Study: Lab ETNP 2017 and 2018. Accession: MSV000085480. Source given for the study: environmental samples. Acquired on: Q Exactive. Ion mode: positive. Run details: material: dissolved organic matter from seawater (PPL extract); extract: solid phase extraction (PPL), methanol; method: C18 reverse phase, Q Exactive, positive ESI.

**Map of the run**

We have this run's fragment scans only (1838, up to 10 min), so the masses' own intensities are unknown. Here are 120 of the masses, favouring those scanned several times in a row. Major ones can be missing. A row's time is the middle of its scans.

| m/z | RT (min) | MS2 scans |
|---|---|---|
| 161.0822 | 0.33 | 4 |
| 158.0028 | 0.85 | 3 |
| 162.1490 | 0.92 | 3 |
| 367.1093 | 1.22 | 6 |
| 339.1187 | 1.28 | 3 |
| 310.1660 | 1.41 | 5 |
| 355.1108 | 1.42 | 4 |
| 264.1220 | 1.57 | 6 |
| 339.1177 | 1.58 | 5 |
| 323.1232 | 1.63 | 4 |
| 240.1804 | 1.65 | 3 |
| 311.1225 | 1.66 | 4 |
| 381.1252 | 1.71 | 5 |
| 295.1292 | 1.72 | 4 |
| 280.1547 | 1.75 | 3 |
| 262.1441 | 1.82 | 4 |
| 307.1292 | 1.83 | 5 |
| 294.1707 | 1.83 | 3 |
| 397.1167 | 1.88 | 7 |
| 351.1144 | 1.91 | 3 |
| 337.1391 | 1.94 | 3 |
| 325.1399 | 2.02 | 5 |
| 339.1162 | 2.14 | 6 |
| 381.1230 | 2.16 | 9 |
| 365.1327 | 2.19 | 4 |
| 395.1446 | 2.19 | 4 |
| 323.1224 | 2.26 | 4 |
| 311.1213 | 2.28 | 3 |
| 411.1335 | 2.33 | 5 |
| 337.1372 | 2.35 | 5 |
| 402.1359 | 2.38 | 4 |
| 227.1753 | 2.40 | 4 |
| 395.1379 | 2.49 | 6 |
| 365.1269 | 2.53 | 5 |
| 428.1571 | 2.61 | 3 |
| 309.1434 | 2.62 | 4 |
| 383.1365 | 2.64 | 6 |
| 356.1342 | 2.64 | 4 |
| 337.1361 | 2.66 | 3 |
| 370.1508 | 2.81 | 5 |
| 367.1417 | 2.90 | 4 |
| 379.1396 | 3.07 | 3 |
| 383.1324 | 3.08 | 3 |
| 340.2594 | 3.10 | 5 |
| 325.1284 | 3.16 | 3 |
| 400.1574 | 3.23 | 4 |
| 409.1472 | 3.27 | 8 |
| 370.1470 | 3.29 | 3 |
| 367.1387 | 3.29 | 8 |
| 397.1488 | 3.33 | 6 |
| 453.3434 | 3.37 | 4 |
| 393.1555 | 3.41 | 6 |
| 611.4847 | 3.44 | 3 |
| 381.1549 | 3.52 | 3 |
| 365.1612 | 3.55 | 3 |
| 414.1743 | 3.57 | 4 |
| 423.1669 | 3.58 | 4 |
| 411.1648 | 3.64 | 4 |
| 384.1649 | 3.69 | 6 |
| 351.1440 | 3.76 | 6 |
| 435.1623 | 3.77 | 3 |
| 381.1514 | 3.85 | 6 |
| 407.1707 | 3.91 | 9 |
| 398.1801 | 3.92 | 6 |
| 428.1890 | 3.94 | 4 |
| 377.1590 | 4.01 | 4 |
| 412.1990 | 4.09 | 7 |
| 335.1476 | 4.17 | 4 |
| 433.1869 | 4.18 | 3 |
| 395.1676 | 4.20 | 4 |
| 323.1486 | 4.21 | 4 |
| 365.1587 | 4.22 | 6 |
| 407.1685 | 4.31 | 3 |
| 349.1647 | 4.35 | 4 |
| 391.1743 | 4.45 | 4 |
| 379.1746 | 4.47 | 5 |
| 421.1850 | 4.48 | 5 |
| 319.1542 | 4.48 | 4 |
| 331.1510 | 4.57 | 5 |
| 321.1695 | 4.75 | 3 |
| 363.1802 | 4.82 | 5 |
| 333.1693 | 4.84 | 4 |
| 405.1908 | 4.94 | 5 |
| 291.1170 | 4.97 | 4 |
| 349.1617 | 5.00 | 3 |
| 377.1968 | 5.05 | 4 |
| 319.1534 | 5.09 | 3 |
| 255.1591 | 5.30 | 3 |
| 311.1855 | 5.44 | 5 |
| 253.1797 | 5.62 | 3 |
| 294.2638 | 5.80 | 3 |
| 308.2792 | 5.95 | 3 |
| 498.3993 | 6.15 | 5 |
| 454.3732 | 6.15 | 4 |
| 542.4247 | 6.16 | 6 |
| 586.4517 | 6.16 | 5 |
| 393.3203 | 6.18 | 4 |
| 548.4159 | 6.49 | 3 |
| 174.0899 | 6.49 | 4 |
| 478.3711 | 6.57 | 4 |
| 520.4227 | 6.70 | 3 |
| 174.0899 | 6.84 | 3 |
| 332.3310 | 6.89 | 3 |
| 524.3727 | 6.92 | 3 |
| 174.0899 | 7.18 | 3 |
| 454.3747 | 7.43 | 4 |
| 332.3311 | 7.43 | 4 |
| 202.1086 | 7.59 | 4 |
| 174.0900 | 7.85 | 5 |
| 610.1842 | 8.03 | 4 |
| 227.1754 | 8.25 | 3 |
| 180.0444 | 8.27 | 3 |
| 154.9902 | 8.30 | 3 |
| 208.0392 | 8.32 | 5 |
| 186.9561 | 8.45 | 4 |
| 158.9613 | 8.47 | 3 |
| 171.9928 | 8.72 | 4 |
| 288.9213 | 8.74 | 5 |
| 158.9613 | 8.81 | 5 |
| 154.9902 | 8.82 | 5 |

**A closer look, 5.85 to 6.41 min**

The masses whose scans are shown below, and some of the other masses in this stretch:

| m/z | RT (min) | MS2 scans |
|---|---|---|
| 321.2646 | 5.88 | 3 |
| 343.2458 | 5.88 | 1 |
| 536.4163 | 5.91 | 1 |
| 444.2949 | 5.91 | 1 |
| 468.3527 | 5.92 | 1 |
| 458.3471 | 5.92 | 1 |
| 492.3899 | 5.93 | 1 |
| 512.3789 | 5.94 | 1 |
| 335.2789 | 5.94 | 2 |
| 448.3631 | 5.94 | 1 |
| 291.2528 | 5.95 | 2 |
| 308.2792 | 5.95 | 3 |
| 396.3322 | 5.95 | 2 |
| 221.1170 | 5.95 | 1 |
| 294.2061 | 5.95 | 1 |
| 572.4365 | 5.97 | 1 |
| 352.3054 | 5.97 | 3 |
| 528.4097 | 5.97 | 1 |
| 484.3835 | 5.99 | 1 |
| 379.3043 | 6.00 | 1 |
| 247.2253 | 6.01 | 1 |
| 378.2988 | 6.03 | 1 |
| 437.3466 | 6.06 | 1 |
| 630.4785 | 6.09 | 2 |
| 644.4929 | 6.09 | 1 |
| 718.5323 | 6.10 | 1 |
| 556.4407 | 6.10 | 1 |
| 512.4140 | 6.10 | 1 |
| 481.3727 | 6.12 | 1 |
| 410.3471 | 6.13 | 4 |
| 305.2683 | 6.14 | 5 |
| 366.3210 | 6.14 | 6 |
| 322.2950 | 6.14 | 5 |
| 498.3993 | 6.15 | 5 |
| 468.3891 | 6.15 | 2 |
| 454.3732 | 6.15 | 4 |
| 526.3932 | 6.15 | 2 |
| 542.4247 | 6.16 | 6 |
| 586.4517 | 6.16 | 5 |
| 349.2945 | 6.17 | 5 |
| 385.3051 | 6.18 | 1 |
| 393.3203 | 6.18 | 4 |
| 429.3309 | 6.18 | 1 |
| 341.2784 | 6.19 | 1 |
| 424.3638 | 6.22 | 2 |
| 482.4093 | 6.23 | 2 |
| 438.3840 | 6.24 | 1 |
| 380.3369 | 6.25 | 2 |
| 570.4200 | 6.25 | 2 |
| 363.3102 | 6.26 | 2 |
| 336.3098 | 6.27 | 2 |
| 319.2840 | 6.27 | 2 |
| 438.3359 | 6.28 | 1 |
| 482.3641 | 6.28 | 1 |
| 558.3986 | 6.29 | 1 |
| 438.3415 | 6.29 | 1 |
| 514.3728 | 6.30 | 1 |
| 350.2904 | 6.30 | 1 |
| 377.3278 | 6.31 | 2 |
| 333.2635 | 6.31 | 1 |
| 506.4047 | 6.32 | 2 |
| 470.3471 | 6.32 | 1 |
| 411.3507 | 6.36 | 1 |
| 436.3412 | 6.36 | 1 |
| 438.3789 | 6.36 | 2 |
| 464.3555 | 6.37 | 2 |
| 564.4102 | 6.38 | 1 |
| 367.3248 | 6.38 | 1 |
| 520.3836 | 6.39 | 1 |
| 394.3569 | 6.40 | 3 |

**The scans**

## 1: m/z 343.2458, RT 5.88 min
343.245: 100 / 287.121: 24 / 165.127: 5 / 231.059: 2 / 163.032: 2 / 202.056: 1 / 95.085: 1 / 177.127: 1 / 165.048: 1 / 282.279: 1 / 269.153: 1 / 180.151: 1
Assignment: The ion is C17H36NaO5+. Another ion of the same compound would help confirm this.

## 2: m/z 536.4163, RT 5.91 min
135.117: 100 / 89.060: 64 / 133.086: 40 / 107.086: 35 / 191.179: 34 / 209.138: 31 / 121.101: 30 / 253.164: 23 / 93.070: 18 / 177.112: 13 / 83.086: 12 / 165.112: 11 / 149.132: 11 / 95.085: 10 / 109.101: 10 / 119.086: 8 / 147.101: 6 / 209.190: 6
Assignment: Tentative formulas, best first: C28H58NO8+ 0.75. The first would be C28H54O8 as [M+NH4]+. If C28H58NO8+: peaks explained: 253.164 C11H25O6+, 209.190 C14H25O+, 209.138 C9H21O5+, 191.179 C14H23+, 165.112 C7H17O4+, 149.132 C11H17+, 147.101 C7H15O3+, 135.117 C10H15+, 121.101 C9H13+, 119.086 C9H11+, 109.101 C8H13+, 107.086 C8H11+, 95.085 C7H11+, 93.070 C7H9+, 83.086 C6H11+. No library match.

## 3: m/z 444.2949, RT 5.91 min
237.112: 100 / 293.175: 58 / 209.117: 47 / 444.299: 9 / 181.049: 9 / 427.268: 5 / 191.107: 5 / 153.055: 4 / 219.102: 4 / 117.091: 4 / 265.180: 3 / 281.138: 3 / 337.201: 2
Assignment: Ion C23H42NO7+, likely [M+NH4]+ of C23H38O7; structure open.
Peak assignments: 153.055: C8H9O3+; 181.049: C9H9O4+; 191.107: C12H15O2+; 209.117: C12H17O3+; 237.112: C13H17O4+; 427.268: C23H39O7+ loss of NH3; 444.299: precursor

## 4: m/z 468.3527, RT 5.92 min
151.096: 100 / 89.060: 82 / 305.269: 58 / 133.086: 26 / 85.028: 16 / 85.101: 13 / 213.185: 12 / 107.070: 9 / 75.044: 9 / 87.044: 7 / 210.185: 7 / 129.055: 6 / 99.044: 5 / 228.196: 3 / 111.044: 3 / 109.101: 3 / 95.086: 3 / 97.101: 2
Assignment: Ion C23H50NO8+, likely [M+NH4]+ of C23H46O8; structure open. Class: Organooxygen compounds.
Peak assignments: 75.044: C3H7O2+; 85.028: C4H5O2+; 85.101: C6H13+; 87.044: C4H7O2+; 89.060: C4H9O2+; 99.044: C5H7O2+; 107.070: C4H11O3+; 129.055: C6H9O3+; 133.086: C6H13O3+; 151.096: C6H15O4+; 210.185: C13H24NO+; 213.185: C13H25O2+; 305.269: C17H37O4+

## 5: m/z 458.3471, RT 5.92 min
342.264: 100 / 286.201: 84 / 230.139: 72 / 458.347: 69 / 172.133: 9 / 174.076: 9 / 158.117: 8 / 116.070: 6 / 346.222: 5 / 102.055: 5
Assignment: Ion formula probably C25H48NO6+. This scan alone may not settle the call.
Peak assignments: 158.117: C8H16NO2+; 172.133: C9H18NO2+; 174.076: C7H12NO4+; 230.139: C11H20NO4+; 286.201: C15H28NO4+; 342.264: C19H36NO4+; 346.222: C17H32NO6+; 458.347: precursor

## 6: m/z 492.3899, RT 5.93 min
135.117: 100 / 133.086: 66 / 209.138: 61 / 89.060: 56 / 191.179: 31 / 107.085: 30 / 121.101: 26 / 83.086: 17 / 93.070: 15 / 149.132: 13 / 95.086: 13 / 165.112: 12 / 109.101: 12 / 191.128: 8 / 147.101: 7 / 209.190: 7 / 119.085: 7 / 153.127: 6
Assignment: Ion C26H54NO7+, likely [M+NH4]+ of C26H50O7; structure open.
Peak assignments: 83.086: C6H11+; 93.070: C7H9+; 95.086: C7H11+; 107.085: C8H11+; 109.101: C8H13+; 119.085: C9H11+; 121.101: C9H13+; 135.117: C10H15+; 147.101: C7H15O3+; 149.132: C11H17+; 153.127: C10H17O+; 165.112: C7H17O4+; 191.128: C9H19O4+; 191.179: C14H23+; 209.138: C9H21O5+; 209.190: C14H25O+

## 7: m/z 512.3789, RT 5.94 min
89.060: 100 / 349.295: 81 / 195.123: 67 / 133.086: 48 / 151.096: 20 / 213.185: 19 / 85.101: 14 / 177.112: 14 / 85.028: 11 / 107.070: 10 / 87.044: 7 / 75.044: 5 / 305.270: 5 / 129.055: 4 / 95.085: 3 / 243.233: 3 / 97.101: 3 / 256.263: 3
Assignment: Ion C25H54NO9+, likely [M+NH4]+ of C25H50O9; structure open.
Peak assignments: 75.044: C3H7O2+; 85.028: C4H5O2+; 85.101: C6H13+; 87.044: C4H7O2+; 89.060: C4H9O2+; 107.070: C4H11O3+; 133.086: C6H13O3+; 151.096: C6H15O4+; 177.112: C8H17O4+; 195.123: C8H19O5+; 213.185: C13H25O2+; 305.270: C17H37O4+; 349.295: C19H41O5+

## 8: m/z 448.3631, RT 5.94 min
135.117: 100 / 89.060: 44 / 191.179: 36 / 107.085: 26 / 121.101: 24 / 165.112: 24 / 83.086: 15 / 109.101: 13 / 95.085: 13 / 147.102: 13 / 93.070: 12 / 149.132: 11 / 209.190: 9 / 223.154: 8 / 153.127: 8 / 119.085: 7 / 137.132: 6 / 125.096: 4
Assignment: Ion C24H50NO6+, likely [M+NH4]+ of C24H46O6; structure open.
Peak assignments: 83.086: C6H11+; 93.070: C7H9+; 95.085: C7H11+; 107.085: C8H11+; 109.101: C8H13+; 119.085: C9H11+; 121.101: C9H13+; 125.096: C8H13O+; 135.117: C10H15+; 137.132: C10H17+; 147.102: C7H15O3+; 149.132: C11H17+; 153.127: C10H17O+; 165.112: C7H17O4+; 191.179: C14H23+; 209.190: C14H25O+; 223.154: C10H23O5+

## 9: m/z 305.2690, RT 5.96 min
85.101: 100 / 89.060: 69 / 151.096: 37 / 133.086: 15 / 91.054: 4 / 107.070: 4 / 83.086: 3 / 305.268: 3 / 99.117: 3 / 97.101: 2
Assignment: [M+H]+ of C17H36O4; a weak lead is 2-[2-(2-undecoxyethoxy)ethoxy]ethanol, CCCCCCCCCCCOCCOCCOCCO or something close to it.
Peak assignments: 85.101: C6H13+; 151.096: C6H15O4+; 305.268: precursor

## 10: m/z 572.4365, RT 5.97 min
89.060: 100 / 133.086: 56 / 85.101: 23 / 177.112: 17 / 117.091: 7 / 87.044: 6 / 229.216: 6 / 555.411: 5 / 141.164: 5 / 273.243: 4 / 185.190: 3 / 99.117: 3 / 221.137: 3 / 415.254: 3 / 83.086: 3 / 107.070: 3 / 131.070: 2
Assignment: [M+NH4]+ of C28H58O10; a weak lead is CCCCCCCCCCOCCOCCOCCOCCOCCOCCOCCOCCOCCO or something close to it. Class: Organooxygen compounds.
Peak assignments: 85.101: C6H13+; 87.044: C4H7O2+; 89.060: C4H9O2+; 117.091: C6H13O2+; 133.086: C6H13O3+; 141.164: C10H21+; 177.112: C8H17O4+; 229.216: C14H29O2+; 555.411: C28H59O10+ loss of NH3

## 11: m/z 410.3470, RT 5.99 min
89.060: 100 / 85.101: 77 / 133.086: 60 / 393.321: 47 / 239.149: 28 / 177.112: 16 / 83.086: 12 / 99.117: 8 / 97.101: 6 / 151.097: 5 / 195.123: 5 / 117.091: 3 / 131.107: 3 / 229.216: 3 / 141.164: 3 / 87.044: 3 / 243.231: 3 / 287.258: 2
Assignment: [M+NH4]+ of C21H44O6; a weak lead is 2-[2-[2-[2-(2-undecoxyethoxy)ethoxy]ethoxy]ethoxy]ethanol, CCCCCCCCCCCOCCOCCOCCOCCOCCO or something close to it. Class: Organooxygen compounds.
Peak assignments: 83.086: C6H11+; 85.101: C6H13+; 97.101: C7H13+; 99.117: C7H15+; 151.097: C6H15O4+; 195.123: C8H19O5+; 239.149: C10H23O6+; 393.321: C21H45O6+ loss of NH3

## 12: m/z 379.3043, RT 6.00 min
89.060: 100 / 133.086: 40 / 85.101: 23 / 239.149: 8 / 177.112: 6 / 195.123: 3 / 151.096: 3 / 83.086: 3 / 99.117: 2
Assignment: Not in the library, but it fragments like Laureth-5 (CCCCCCCCCCCCOCCOCCOCCOCCOCCO) offset by -28.0313 = -C2H4. That gives C20H42O6 ([M+H]+). Likely change: C2H4 fewer (chain two carbons shorter). The scaffold is a hypothesis.
Peak assignments: 83.086: C6H11+; 85.101: C6H13+; 89.060: C4H9O2+; 99.117: C7H15+; 133.086: C6H13O3+; 151.096: C6H15O4+; 177.112: C8H17O4+; 195.123: C8H19O5+; 239.149: C10H23O6+

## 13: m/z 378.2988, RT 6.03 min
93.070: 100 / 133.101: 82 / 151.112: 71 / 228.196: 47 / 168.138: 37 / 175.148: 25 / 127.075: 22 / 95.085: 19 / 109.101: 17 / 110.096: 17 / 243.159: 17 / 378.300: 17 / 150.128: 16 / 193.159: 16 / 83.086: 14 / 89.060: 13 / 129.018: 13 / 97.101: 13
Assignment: Low-mass fragments fit 168.138 C10H18NO+, 151.112 C10H15O+, 150.128 C10H16N+, 133.101 C10H13+, 127.075 C7H11O2+, 110.096 C7H12N+, 109.101 C8H13+, 97.101 C7H13+, 95.085 C7H11+, 93.070 C7H9+, 89.060 C4H9O2+, 83.086 C6H11+. Tentative formulas, best first: C23H40NO3+ 0.30. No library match.

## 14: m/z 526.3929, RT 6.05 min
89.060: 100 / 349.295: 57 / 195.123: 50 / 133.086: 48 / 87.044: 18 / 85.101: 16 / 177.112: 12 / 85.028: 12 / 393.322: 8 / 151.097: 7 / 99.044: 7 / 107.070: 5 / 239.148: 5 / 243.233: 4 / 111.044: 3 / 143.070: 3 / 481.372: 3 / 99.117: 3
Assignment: Ion C26H56NO9+, likely [M+NH4]+ of C26H52O9; structure open. Class: Organooxygen compounds.
Peak assignments: 85.028: C4H5O2+; 85.101: C6H13+; 87.044: C4H7O2+; 89.060: C4H9O2+; 99.044: C5H7O2+; 107.070: C4H11O3+; 133.086: C6H13O3+; 151.097: C6H15O4+; 177.112: C8H17O4+; 195.123: C8H19O5+; 239.148: C10H23O6+; 349.295: C19H41O5+; 393.322: C21H45O6+

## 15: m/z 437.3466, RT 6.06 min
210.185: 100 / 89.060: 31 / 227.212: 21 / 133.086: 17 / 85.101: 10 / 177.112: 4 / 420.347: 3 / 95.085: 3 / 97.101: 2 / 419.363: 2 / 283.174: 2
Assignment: The ion is C23H49O7+. Another ion of the same compound would help confirm this. Much of the strong signal is not assigned to this ion.

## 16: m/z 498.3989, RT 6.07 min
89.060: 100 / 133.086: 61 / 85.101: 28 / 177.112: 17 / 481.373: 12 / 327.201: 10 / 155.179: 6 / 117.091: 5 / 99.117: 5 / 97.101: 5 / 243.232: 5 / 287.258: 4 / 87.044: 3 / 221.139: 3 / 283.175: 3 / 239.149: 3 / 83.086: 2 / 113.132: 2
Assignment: [M+NH4]+ of C25H52O8; a weak lead is CCCCCCCCCCCOCCOCCOCCOCCOCCOCCOCCO or something close to it. Class: Organooxygen compounds.
Peak assignments: 85.101: C6H13+; 89.060: C4H9O2+; 97.101: C7H13+; 99.117: C7H15+; 117.091: C6H13O2+; 133.086: C6H13O3+; 155.179: C11H23+; 177.112: C8H17O4+; 243.232: C15H31O2+; 327.201: C14H31O8+; 481.373: C25H53O8+ loss of NH3

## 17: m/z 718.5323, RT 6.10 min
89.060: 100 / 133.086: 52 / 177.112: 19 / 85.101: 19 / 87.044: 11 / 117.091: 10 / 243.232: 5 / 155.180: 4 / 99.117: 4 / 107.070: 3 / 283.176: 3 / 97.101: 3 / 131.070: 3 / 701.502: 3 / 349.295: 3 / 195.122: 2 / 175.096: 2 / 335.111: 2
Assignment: Ion C35H76NO13+, likely [M+NH4]+ of C35H72O13; structure open. Class: Organooxygen compounds.
Structure candidates for C35H72O13 [M+NH4]+, most likely first: CCCCCCCCCCCOCCOCCOCCOCCOCCOCCOCCOCCOCCOCCOCCOCCO 48%; none of these 52%
Peak assignments: 85.101: C6H13+; 87.044: C4H7O2+; 89.060: C4H9O2+; 117.091: C6H13O2+; 133.086: C6H13O3+; 155.180: C11H23+; 177.112: C8H17O4+; 243.232: C15H31O2+

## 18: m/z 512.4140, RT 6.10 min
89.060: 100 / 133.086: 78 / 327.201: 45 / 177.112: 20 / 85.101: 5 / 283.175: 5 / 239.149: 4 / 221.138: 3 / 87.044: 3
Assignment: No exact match. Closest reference: Polidocanol, CCCCCCCCCCCCOCCOCCOCCOCCOCCOCCOCCOCCOCCO ([M+NH4]+ 600.4681), shifted by -88.0524 (-C4H8O2). That gives C26H54O8 ([M+NH4]+). Treat the relationship as a lead only.
Peak assignments: 85.101: C6H13+; 87.044: C4H7O2+; 89.060: C4H9O2+; 133.086: C6H13O3+; 177.112: C8H17O4+; 221.138: C10H21O5+; 239.149: C10H23O6+; 283.175: C12H27O7+; 327.201: C14H31O8+

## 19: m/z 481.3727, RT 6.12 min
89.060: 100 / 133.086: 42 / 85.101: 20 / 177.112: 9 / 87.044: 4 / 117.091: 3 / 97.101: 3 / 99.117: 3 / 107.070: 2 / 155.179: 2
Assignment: Comes out with scan 16, and together they fit one molecule, C25H52O8, as [M+NH4]+ there and [M+H]+ here. That would make the ion C25H53O8+.
Peak assignments: 85.101: C6H13+; 89.060: C4H9O2+; 133.086: C6H13O3+; 177.112: C8H17O4+

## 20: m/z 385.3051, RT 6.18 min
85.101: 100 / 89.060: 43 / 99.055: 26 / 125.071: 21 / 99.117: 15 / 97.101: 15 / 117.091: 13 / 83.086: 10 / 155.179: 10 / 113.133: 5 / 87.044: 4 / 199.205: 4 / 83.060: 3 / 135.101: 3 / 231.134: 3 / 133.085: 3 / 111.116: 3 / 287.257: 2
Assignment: Tentative formulas, best first: C21H41N2O4+ 0.86. The first would be C21H40N2O4 as [M+H]+. If C21H41N2O4+: fragment formulas: 199.205 C13H27O+, 155.179 C11H23+, 125.071 C6H9N2O+, 117.091 C6H13O2+, 113.133 C8H17+, 99.117 C7H15+, 99.055 C4H7N2O+, 97.101 C7H13+, 87.044 C4H7O2+, 85.101 C6H13+, 83.086 C6H11+. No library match.

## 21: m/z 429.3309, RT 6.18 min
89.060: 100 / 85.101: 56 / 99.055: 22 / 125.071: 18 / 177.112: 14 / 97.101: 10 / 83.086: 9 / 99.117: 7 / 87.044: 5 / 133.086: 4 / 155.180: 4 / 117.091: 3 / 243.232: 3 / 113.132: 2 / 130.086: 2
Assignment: Tentative formulas, best first: C23H45N2O5+ 0.50. The first would be C23H44N2O5 as [M+H]+. If C23H45N2O5+: fragment formulas: 155.180 C11H23+, 125.071 C6H9N2O+, 99.117 C7H15+, 99.055 C4H7N2O+, 97.101 C7H13+, 87.044 C4H7O2+, 85.101 C6H13+, 83.086 C6H11+. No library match.

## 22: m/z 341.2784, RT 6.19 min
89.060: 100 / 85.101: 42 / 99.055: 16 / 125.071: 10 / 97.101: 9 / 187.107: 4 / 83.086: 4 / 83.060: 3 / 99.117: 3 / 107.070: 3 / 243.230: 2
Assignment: Tentative formulas, best first: C19H37N2O3+ 0.52. The first would be C19H36N2O3 as [M+H]+. If C19H37N2O3+: fragments: 125.071 C6H9N2O+, 99.055 C4H7N2O+, 97.101 C7H13+, 85.101 C6H13+. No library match.

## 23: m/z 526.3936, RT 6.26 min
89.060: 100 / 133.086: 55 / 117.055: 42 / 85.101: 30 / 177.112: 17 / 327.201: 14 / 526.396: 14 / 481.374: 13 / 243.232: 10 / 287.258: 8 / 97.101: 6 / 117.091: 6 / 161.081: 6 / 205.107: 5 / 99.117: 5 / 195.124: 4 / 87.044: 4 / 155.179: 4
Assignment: Ion C26H56NO9+, likely [M+NH4]+ of C26H52O9; structure open.
Structure candidates for C26H52O9 [M+NH4]+, most likely first: CCCCCCCCCCCOCCOCCOCCOCCOCCOCCOCCOC=O (in silico) 14%; none of these 86%
Peak assignments: 85.101: C6H13+; 87.044: C4H7O2+; 89.060: C4H9O2+; 97.101: C7H13+; 99.117: C7H15+; 117.055: C5H9O3+; 117.091: C6H13O2+; 133.086: C6H13O3+; 161.081: C7H13O4+; 177.112: C8H17O4+; 195.124: C8H19O5+; 205.107: C9H17O5+; 243.232: C15H31O2+; 287.258: C17H35O3+; 327.201: C14H31O8+; 481.374: C25H53O8+ loss of CH3NO; 526.396: precursor

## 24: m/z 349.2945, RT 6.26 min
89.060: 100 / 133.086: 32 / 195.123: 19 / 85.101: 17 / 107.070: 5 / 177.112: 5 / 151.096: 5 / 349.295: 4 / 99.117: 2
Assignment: The ion is C19H41O5+. Class: Organooxygen compounds.
Peak assignments: 85.101: C6H13+; 107.070: C4H11O3+; 151.096: C6H15O4+; 195.123: C8H19O5+; 349.295: precursor

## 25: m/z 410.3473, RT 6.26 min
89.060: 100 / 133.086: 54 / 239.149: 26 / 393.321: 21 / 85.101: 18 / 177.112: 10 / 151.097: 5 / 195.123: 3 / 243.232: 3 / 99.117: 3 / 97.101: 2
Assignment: [M+NH4]+ of C21H44O6; a weak lead is 2-[2-[2-[2-(2-undecoxyethoxy)ethoxy]ethoxy]ethoxy]ethanol, CCCCCCCCCCCOCCOCCOCCOCCOCCO or something close to it.
Peak assignments: 85.101: C6H13+; 151.097: C6H15O4+; 239.149: C10H23O6+; 393.321: C21H45O6+ loss of NH3

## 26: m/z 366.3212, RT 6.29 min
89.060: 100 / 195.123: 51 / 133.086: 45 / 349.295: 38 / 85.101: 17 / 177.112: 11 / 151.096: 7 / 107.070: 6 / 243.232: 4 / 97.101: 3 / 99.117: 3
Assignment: Ion C19H44NO5+, likely [M+NH4]+ of C19H40O5; structure open. Class: Organooxygen compounds.
Structure candidates for C19H40O5 [M+NH4]+, most likely first: 2-[2-[2-(2-undecoxyethoxy)ethoxy]ethoxy]ethanol, CCCCCCCCCCCOCCOCCOCCOCCO 49%; none of these 51%
Peak assignments: 85.101: C6H13+; 107.070: C4H11O3+; 151.096: C6H15O4+; 195.123: C8H19O5+; 349.295: C19H41O5+ loss of NH3

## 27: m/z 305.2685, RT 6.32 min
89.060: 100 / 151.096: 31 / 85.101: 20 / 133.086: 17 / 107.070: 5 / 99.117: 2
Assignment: The ion is C17H37O4+.
Peak assignments: 85.101: C6H13+; 107.070: C4H11O3+; 151.096: C6H15O4+

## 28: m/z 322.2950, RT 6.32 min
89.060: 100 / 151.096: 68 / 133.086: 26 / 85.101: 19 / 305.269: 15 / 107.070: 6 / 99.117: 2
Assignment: [M+NH4]+ of C17H36O4; a weak lead is 2-[2-(2-undecoxyethoxy)ethoxy]ethanol, CCCCCCCCCCCOCCOCCOCCO or something close to it.
Peak assignments: 85.101: C6H13+; 107.070: C4H11O3+; 151.096: C6H15O4+; 305.269: C17H37O4+ loss of NH3

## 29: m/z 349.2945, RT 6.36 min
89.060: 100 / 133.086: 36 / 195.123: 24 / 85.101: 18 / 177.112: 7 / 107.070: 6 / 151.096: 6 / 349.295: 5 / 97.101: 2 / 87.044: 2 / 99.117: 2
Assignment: The ion is C19H41O5+. Class: Organooxygen compounds.
Peak assignments: 85.101: C6H13+; 107.070: C4H11O3+; 151.096: C6H15O4+; 195.123: C8H19O5+; 349.295: precursor

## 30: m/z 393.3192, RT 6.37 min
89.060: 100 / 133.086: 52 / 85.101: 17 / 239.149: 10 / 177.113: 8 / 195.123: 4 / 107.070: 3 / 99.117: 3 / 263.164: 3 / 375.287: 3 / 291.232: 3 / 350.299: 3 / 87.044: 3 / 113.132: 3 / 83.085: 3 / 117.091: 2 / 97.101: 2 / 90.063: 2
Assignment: [M+H]+ of C21H44O6; a weak lead is 2-[2-[2-[2-(2-undecoxyethoxy)ethoxy]ethoxy]ethoxy]ethanol, CCCCCCCCCCCOCCOCCOCCOCCOCCO or something close to it. Class: Organooxygen compounds.
Peak assignments: 85.101: C6H13+; 195.123: C8H19O5+; 239.149: C10H23O6+

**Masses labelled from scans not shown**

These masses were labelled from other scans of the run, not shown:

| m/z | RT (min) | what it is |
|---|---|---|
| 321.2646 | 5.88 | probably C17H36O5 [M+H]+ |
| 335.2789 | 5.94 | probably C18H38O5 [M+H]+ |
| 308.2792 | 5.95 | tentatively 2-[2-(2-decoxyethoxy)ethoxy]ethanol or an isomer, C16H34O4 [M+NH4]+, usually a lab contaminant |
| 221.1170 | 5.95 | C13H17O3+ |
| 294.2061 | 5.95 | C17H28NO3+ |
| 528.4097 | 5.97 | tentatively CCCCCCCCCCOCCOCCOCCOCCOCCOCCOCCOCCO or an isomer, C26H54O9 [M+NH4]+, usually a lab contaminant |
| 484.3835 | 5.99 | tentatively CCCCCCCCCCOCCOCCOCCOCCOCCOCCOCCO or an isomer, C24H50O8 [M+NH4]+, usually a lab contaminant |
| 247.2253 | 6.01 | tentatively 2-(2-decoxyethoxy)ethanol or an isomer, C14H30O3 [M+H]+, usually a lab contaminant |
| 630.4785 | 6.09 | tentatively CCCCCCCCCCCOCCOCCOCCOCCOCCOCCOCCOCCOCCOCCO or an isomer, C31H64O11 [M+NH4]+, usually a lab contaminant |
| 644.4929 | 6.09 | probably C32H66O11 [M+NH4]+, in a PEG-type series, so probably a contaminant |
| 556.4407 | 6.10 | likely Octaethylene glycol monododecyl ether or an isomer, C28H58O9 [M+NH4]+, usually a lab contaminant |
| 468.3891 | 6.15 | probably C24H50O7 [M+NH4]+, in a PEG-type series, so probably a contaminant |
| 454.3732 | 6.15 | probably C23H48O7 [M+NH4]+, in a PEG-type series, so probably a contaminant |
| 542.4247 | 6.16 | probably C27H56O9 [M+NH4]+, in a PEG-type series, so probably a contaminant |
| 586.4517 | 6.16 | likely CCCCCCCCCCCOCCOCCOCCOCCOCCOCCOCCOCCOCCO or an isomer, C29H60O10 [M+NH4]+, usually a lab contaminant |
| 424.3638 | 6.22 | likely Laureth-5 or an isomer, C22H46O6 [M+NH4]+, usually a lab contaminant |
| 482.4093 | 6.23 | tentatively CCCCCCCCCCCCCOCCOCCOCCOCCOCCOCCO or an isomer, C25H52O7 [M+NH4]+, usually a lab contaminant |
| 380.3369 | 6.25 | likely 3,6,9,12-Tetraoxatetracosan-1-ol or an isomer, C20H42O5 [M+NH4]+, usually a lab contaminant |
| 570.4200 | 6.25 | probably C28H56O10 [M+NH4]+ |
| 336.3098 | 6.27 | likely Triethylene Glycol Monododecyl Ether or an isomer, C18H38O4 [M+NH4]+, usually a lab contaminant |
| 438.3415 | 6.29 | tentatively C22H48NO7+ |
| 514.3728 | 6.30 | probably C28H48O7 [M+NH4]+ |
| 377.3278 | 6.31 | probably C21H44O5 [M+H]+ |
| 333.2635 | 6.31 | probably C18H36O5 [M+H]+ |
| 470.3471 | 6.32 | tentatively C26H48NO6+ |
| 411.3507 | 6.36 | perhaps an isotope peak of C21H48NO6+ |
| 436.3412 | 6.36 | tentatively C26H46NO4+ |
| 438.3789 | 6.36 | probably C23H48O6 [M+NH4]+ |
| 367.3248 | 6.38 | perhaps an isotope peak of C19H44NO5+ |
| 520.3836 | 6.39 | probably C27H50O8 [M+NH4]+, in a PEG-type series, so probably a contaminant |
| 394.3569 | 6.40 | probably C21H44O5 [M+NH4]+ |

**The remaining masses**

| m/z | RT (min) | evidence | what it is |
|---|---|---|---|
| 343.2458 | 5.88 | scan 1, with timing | probably [M+Na]+ of the molecule that gives 321.2646 (C17H36O5) |
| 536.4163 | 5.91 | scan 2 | no label |
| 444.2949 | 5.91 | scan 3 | probably C23H38O7 [M+NH4]+ |
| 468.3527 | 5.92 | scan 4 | probably C23H46O8 [M+NH4]+ |
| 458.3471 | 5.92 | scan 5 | tentatively C25H48NO6+ |
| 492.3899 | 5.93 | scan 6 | probably C26H50O7 [M+NH4]+ |
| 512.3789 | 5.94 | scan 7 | probably C25H50O9 [M+NH4]+ |
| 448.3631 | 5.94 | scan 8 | probably C24H46O6 [M+NH4]+ |
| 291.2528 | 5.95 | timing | probably [M+H]+ of the molecule that gives 308.2792 (tentatively 2-[2-(2-decoxyethoxy)ethoxy]ethanol or an isomer), usually a lab contaminant |
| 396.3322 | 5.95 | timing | probably [M+NH4]+ of the molecule that gives 379.3043 (C20H42O6) |
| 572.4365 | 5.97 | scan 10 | tentatively CCCCCCCCCCOCCOCCOCCOCCOCCOCCOCCOCCOCCO or an isomer, C28H58O10 [M+NH4]+, usually a lab contaminant |
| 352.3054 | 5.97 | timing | probably [M+NH4]+ of the molecule that gives 335.2789 (C18H38O5) |
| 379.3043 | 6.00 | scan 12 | probably C20H42O6 [M+H]+ |
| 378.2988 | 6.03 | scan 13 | no label |
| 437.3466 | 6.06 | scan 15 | probably C23H49O7+ (the spectrum may be mixed) |
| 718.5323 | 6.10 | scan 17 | probably C35H72O13 [M+NH4]+ |
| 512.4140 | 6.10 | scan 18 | probably C26H54O8 [M+NH4]+, in a PEG-type series, so probably a contaminant |
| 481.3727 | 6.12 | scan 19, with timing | probably [M+H]+ of the molecule that gives 498.3993 (tentatively CCCCCCCCCCCOCCOCCOCCOCCOCCOCCOCCO or an isomer), usually a lab contaminant |
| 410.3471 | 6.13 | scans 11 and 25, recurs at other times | tentatively 2-[2-[2-[2-(2-undecoxyethoxy)ethoxy]ethoxy]ethoxy]ethanol or an isomer, C21H44O6 [M+NH4]+, usually a lab contaminant (perhaps background, or a peak's tail) |
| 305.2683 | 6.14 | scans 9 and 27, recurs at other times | tentatively 2-[2-(2-undecoxyethoxy)ethoxy]ethanol or an isomer, C17H36O4 [M+H]+, usually a lab contaminant (perhaps background, or a peak's tail) |
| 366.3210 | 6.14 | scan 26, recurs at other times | probably C19H40O5 [M+NH4]+ (perhaps background, or a peak's tail) |
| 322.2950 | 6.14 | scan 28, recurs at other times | tentatively 2-[2-(2-undecoxyethoxy)ethoxy]ethanol or an isomer, C17H36O4 [M+NH4]+, usually a lab contaminant (perhaps background, or a peak's tail) |
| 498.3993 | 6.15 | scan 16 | tentatively CCCCCCCCCCCOCCOCCOCCOCCOCCOCCOCCO or an isomer, C25H52O8 [M+NH4]+, usually a lab contaminant |
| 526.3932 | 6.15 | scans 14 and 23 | probably C26H52O9 [M+NH4]+ |
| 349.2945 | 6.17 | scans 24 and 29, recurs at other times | C19H41O5+ (perhaps background, or a peak's tail) |
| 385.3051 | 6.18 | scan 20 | no label |
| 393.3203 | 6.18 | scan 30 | tentatively 2-[2-[2-[2-(2-undecoxyethoxy)ethoxy]ethoxy]ethoxy]ethanol or an isomer, C21H44O6 [M+H]+, usually a lab contaminant |
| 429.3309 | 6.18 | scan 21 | no label |
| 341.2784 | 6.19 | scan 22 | no label |
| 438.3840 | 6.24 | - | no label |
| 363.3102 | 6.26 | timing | probably [M+H]+ of the molecule that gives 380.3369 (likely 3,6,9,12-Tetraoxatetracosan-1-ol or an isomer), usually a lab contaminant |
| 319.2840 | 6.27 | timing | probably [M+H]+ of the molecule that gives 336.3098 (likely Triethylene Glycol Monododecyl Ether or an isomer), usually a lab contaminant |
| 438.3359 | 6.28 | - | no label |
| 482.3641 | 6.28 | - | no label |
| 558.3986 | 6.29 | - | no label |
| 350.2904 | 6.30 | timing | probably [M+NH4]+ of the molecule that gives 333.2635 (C18H36O5) |
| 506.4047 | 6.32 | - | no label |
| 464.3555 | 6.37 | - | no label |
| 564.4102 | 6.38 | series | probably a PEG-type polymer or detergent, in a series with steps of C2H4O |

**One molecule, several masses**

- At 5.88 min, 2 masses probably come from one molecule, C17H36O5: 321.2646 [M+H]+ and 343.2458 [M+Na]+.
- At 5.94 min, 2 masses probably come from one molecule, C18H38O5: 335.2789 [M+H]+ and 352.3054 [M+NH4]+.
- At 5.95 min, 2 masses probably come from one molecule, tentatively 2-[2-(2-decoxyethoxy)ethoxy]ethanol or an isomer (C16H34O4), usually a lab contaminant: 308.2792 [M+NH4]+ and 291.2528 [M+H]+.
- At 6.00 min, 2 masses probably come from one molecule, C20H42O6: 379.3043 [M+H]+ and 396.3322 [M+NH4]+.
- At 6.15 min, 2 masses probably come from one molecule, tentatively CCCCCCCCCCCOCCOCCOCCOCCOCCOCCOCCO or an isomer (C25H52O8), usually a lab contaminant: 498.3993 [M+NH4]+ and 481.3727 [M+H]+.
- At 6.25 min, 2 masses probably come from one molecule, likely 3,6,9,12-Tetraoxatetracosan-1-ol or an isomer (C20H42O5), usually a lab contaminant: 380.3369 [M+NH4]+ and 363.3102 [M+H]+.
- At 6.27 min, 2 masses probably come from one molecule, likely Triethylene Glycol Monododecyl Ether or an isomer (C18H38O4), usually a lab contaminant: 336.3098 [M+NH4]+ and 319.2840 [M+H]+.
- At 6.31 min, 2 masses probably come from one molecule, C18H36O5: 333.2635 [M+H]+ and 350.2904 [M+NH4]+.